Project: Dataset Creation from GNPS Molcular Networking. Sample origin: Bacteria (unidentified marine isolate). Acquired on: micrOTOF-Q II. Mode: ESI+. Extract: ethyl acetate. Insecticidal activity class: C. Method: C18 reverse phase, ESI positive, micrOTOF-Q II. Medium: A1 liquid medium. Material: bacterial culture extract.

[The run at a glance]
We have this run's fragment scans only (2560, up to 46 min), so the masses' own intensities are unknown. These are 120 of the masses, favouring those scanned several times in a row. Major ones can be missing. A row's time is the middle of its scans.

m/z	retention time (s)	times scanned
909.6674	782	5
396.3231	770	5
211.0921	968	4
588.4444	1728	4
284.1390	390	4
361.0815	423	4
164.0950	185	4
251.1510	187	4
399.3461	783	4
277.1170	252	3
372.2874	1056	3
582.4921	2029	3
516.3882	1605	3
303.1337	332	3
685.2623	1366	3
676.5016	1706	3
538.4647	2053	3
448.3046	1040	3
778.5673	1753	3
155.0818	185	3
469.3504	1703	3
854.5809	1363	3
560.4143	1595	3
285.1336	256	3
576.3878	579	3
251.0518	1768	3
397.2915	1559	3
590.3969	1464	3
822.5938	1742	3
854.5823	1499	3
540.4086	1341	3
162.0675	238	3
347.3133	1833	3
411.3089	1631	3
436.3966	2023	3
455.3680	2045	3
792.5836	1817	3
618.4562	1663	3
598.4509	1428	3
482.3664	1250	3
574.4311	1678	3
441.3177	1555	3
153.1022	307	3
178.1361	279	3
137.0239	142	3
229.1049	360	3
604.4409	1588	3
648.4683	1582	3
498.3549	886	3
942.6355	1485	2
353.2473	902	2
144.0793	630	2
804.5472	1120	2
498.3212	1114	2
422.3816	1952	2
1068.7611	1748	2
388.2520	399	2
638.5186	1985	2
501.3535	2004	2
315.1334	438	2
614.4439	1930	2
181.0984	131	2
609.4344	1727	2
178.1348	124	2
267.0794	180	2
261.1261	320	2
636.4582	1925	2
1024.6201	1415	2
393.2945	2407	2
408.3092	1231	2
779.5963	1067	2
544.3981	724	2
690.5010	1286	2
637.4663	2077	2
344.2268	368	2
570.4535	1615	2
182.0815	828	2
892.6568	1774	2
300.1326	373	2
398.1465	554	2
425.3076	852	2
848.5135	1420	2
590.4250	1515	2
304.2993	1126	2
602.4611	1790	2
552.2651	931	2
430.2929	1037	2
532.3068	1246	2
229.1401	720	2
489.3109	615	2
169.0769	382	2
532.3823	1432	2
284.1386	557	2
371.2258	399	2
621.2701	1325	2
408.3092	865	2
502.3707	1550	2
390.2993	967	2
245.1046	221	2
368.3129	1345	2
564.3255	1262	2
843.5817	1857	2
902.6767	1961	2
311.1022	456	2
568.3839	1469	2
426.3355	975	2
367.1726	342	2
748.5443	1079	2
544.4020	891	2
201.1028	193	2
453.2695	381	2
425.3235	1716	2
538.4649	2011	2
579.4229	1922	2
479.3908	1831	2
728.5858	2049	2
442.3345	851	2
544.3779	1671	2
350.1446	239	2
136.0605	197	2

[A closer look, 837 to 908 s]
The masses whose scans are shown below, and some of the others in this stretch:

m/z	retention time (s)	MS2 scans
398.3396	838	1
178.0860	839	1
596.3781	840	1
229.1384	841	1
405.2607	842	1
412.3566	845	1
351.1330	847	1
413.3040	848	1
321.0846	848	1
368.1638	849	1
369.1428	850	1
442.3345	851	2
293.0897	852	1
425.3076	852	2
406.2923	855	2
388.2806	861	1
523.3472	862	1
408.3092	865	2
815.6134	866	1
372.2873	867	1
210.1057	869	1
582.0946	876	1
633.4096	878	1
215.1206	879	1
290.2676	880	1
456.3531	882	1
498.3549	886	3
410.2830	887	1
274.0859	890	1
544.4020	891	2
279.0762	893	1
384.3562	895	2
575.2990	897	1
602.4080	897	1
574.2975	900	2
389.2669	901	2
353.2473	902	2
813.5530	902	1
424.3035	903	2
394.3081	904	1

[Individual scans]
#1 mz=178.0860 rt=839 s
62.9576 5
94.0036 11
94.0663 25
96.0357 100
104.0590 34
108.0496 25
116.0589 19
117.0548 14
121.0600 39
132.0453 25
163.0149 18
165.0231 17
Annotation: Tentative composition C10H12NO2+. Another ion of the same compound would help confirm this. Some main peaks are unassigned, so the spectrum may be mixed.

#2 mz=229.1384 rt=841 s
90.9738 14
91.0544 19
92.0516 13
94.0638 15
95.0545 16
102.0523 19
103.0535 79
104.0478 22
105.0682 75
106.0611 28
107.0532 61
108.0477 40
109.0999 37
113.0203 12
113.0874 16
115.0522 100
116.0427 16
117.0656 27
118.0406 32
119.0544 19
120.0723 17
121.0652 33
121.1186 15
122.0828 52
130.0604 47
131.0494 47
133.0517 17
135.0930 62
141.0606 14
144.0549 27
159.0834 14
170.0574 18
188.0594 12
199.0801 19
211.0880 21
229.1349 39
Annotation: Ranked ion formulas (unconfirmed): C11H21N2OS+, score 0.13. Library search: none.

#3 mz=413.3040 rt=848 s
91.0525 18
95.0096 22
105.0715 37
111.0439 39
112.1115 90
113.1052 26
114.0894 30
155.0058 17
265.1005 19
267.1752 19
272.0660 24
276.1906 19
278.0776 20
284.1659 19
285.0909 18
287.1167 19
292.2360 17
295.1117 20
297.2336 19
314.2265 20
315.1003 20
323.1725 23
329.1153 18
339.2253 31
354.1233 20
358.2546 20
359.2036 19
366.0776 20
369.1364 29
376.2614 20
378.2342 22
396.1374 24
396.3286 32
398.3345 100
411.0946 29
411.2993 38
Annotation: Low-mass fragments fit 113.1052 C6H13N2+, 112.1115 C7H14N+. No formula scored well. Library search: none.

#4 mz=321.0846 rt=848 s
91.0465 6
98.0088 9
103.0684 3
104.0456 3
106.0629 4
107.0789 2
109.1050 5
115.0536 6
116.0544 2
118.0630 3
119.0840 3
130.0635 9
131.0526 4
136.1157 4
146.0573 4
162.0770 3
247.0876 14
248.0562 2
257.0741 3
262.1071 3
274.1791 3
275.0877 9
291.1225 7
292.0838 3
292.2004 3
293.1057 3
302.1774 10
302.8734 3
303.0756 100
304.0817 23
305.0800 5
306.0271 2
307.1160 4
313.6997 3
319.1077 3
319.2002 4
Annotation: Ranked ion formulas (unconfirmed): C16H12F3N2O2+, score 0.35; C18H13N2O4+, score 0.19; C16H14N2NaO4+, score 0.17. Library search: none.

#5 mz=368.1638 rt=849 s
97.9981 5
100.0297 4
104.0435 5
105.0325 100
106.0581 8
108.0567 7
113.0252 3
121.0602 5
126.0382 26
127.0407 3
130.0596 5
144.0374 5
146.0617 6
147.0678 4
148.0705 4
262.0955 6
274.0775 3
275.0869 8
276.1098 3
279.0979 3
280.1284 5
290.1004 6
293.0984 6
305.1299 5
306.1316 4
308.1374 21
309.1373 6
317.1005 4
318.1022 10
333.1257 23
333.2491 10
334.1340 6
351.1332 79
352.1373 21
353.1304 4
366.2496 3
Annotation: Mass differences fit NH3 to 351.1332, H2O + NH3 to 333.1257. No formula scored well. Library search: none.

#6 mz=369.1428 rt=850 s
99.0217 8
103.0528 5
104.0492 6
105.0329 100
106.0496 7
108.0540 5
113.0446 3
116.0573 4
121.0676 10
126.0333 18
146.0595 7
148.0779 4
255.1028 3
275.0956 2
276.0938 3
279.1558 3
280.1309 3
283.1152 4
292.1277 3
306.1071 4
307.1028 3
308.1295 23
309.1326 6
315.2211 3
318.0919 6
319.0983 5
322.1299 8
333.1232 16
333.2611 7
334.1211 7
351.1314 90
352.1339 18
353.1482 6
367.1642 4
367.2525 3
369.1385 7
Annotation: Mass differences fit H2O to 351.1314. Ranked ion formulas (unconfirmed): C18H20F3N2O3+, score 0.50; C18H22N2NaO5+, score 0.14. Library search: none.

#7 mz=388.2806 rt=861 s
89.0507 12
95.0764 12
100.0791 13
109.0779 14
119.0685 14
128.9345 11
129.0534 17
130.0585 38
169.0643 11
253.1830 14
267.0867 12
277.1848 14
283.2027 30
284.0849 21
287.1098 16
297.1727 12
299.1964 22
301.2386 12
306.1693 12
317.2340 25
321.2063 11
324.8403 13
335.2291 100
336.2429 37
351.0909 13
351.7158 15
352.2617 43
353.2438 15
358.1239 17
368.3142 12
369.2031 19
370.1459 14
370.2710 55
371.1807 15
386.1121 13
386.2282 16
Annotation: Tentative composition C24H38NO3+. This scan alone may not settle the call. Some main peaks are unassigned, so the spectrum may be mixed.

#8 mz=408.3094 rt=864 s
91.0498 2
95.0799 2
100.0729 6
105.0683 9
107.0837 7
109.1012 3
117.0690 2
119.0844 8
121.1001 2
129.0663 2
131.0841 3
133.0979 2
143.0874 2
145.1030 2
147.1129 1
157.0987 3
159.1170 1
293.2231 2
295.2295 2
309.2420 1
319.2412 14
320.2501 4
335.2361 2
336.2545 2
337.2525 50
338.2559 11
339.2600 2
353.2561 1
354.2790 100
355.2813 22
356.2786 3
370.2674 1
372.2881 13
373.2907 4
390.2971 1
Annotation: Composition C24H42NO4+; not identified further. (p = 1.00). Class: Steroids and steroid derivatives.
Peaks:
- m/z 105.0683 C8H9+
- m/z 107.0837 C8H11+
- m/z 119.0844 C9H11+
- m/z 319.2412 C24H31+
- m/z 337.2525 C24H33O+
- m/z 354.2790 C24H36NO+ loss of 3 H2O
- m/z 372.2881 C24H38NO2+ loss of 2 H2O

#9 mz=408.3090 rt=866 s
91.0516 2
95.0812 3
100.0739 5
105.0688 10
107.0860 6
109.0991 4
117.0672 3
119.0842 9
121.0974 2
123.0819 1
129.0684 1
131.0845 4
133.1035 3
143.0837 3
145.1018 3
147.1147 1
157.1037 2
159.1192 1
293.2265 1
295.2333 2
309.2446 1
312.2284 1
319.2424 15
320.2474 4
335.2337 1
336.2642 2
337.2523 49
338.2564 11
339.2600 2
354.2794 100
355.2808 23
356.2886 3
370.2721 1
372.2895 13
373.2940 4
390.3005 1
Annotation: Composition C24H42NO4+; not identified further. (p = 1.00).
Peaks:
- m/z 100.0739 C5H10NO+
- m/z 105.0688 C8H9+
- m/z 107.0860 C8H11+
- m/z 119.0842 C9H11+
- m/z 319.2424 C24H31+
- m/z 337.2523 C24H33O+
- m/z 354.2794 C24H36NO+ loss of 3 H2O
- m/z 372.2895 C24H38NO2+ loss of 2 H2O

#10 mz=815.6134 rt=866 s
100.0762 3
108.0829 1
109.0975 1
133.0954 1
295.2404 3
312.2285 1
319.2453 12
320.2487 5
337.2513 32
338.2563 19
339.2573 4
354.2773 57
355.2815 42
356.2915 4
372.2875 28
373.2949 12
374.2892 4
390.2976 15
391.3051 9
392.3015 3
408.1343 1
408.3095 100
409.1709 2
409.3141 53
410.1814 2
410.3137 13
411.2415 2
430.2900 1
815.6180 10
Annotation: Composition C48H83N2O8+; not identified further. (p = 0.92).
Peaks:
- m/z 319.2453 C17H35O5+
- m/z 337.2513 C24H33O+
- m/z 354.2773 C24H36NO+
- m/z 355.2815 C21H39O4+
- m/z 356.2915 C24H38NO+
- m/z 372.2875 C24H38NO2+
- m/z 373.2949 C21H41O5+
- m/z 390.2976 C24H40NO3+
- m/z 408.3095 C24H42NO4+
- m/z 409.3141 C21H45O7+
- m/z 815.6180 C48H83N2O8+ (precursor)

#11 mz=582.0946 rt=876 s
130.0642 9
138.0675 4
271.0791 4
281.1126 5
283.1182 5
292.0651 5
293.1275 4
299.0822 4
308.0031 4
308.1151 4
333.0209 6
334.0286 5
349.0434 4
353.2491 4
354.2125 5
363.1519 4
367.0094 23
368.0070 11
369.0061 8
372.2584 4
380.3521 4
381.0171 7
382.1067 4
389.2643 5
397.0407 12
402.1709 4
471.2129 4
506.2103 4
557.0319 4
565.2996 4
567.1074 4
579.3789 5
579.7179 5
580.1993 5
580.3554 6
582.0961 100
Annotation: Ranked ion formulas (unconfirmed): C27H20NO14+, score 0.10. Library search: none.

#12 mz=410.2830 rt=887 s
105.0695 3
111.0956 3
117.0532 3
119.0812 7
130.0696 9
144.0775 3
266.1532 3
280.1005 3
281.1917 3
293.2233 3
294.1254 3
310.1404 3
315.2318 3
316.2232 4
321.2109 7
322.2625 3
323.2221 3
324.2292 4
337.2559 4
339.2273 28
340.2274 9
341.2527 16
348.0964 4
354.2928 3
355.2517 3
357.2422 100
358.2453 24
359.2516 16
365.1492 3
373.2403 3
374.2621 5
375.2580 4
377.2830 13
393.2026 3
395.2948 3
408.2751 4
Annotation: Ranked ion formulas (unconfirmed): C22H40N3O2S+, score 0.08. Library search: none.

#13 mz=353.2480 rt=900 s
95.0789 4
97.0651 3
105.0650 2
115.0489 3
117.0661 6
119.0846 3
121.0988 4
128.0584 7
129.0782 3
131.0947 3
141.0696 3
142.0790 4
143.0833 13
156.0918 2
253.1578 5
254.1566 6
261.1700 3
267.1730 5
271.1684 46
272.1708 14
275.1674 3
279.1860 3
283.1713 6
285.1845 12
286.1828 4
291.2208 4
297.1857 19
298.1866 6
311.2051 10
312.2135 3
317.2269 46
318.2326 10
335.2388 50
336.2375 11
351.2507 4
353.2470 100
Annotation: Composition C24H33O2+; not identified further. (p = 0.97).
Peaks:
- m/z 97.0651 C6H9O+
- m/z 119.0846 C9H11+
- m/z 121.0988 C9H13+
- m/z 141.0696 C11H9+
- m/z 143.0833 C11H11+
- m/z 253.1578 C18H21O+
- m/z 267.1730 C19H23O+ loss of C5H10O
- m/z 271.1684 C18H23O2+ loss of C6H10
- m/z 285.1845 C19H25O2+ loss of C5H8
- m/z 297.1857 C20H25O2+ loss of C4H8
- m/z 317.2269 C24H29+ loss of 2 H2O
- m/z 335.2388 C24H31O+ loss of H2O
- m/z 353.2470 C24H33O2+ (precursor)

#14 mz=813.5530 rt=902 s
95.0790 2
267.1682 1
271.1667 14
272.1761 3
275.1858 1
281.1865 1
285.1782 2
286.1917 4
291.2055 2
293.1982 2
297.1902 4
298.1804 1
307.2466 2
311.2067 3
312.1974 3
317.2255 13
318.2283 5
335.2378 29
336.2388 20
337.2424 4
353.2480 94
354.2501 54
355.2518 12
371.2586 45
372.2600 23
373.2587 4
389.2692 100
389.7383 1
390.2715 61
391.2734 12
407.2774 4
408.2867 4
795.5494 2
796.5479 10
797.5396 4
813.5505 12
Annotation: Composition C48H77O10+; not identified further. (p = 1.00). Class: Steroids and steroid derivatives.
Peaks:
- m/z 271.1667 C18H23O2+
- m/z 297.1902 C13H29O7+
- m/z 317.2255 C24H29+
- m/z 371.2586 C24H35O3+
- m/z 389.2692 C24H37O4+
- m/z 407.2774 C24H39O5+
- m/z 813.5505 C48H77O10+ (precursor)

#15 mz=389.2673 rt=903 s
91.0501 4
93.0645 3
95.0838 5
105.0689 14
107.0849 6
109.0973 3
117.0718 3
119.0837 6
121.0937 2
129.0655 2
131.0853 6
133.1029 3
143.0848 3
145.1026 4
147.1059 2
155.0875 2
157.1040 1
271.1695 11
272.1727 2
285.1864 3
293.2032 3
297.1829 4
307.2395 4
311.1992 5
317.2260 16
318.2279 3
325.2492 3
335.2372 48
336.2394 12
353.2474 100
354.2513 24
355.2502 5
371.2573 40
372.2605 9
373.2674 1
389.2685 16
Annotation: Composition C24H37O4+; not identified further. (p = 1.00). Class: Steroids and steroid derivatives.
Peaks:
- m/z 95.0838 C7H11+
- m/z 105.0689 C8H9+
- m/z 107.0849 C8H11+
- m/z 119.0837 C9H11+
- m/z 131.0853 C10H11+
- m/z 271.1695 C18H23O2+
- m/z 311.1992 C21H27O2+
- m/z 317.2260 C24H29+
- m/z 335.2372 C24H31O+ loss of 3 H2O
- m/z 353.2474 C24H33O2+ loss of 2 H2O
- m/z 371.2573 C24H35O3+ loss of H2O
- m/z 389.2685 C24H37O4+ (precursor)

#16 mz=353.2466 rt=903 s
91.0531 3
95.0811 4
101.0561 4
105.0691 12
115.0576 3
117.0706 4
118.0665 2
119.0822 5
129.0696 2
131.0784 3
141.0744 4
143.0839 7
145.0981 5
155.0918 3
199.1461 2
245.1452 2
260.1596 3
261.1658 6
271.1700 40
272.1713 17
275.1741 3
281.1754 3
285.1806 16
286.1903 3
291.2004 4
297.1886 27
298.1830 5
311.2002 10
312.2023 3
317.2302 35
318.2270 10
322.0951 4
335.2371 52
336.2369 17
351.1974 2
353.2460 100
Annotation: Composition C24H33O2+; not identified further. May be an in-source fragment. (p = 0.95).
Peaks:
- m/z 91.0531 C7H7+
- m/z 105.0691 C8H9+
- m/z 117.0706 C9H9+
- m/z 129.0696 C10H9+
- m/z 143.0839 C11H11+
- m/z 199.1461 C15H19+
- m/z 271.1700 C18H23O2+ loss of C6H10
- m/z 285.1806 C19H25O2+ loss of C5H8
- m/z 311.2002 C21H27O2+ loss of C3H6
- m/z 335.2371 C24H31O+ loss of H2O
- m/z 353.2460 C24H33O2+ (precursor)

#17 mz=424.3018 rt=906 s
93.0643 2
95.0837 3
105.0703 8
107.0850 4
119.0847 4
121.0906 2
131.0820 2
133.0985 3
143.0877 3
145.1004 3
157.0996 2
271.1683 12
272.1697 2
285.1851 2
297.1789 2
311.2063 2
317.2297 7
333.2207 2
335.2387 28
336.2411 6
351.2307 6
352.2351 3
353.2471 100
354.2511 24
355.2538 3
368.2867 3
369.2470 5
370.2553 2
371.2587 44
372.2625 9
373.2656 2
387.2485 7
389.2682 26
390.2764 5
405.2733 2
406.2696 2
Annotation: Likely 7-Ketodeoxycholic acid, CC(CCC(=O)O)C1CCC2C3C(=O)CC4CC(O)CCC4(C)C3CC(O)C12C or a close isomer (C24H38O5, [M+NH4]+). (p = 0.84). Class: Steroids and steroid derivatives.
Structure candidates for C24H38O5 [M+NH4]+, most likely first:
- 7-Ketodeoxycholic acid, CC(CCC(=O)O)C1CCC2C3C(=O)CC4CC(O)CCC4(C)C3CC(O)C12C, p=0.47
- something else, p=0.53
Peaks:
- m/z 105.0703 C8H9+
- m/z 107.0850 C8H11+
- m/z 119.0847 C9H11+
- m/z 317.2297 C17H33O5+
- m/z 335.2387 C24H31O+
- m/z 353.2471 C24H33O2+
- m/z 371.2587 C24H35O3+ loss of 2 H2O + NH3
- m/z 389.2682 C24H37O4+ loss of H2O + NH3

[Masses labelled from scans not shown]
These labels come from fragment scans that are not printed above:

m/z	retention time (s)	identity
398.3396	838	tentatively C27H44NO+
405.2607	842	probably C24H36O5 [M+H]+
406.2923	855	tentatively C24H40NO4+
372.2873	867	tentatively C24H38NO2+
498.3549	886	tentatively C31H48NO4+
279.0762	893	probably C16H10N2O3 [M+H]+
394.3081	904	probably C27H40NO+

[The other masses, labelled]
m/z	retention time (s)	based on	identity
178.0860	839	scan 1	tentatively C10H12NO2+ (the spectrum may be mixed)
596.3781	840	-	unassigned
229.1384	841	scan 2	unassigned
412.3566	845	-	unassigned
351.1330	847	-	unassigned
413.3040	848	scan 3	unassigned
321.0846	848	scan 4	unassigned
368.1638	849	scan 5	unassigned
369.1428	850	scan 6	unassigned
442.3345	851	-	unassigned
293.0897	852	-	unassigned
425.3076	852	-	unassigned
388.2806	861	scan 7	tentatively C24H38NO3+ (the spectrum may be mixed)
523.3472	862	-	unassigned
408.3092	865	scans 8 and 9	C24H42NO4+
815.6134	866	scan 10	C48H83N2O8+
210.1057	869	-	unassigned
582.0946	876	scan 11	unassigned
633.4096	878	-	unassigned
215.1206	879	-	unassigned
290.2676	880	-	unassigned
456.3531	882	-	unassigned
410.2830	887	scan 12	unassigned
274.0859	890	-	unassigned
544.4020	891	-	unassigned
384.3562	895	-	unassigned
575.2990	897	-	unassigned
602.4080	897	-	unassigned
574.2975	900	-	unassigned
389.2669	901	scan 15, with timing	probably [M+H-H2O]+ of the molecule that gives 424.3035 (likely 7-Ketodeoxycholic acid or an isomer)
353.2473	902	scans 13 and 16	C24H33O2+
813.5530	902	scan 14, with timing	probably [2M+H]+ of the molecule that gives 424.3035 (likely 7-Ketodeoxycholic acid or an isomer)
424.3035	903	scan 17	likely 7-Ketodeoxycholic acid or an isomer, C24H38O5 [M+NH4]+

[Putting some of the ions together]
- At 903 s, 3 masses probably come from one molecule, likely 7-Ketodeoxycholic acid or an isomer (C24H38O5): 424.3035 [M+NH4]+, 389.2669 [M+H-H2O]+ and 813.5530 [2M+H]+.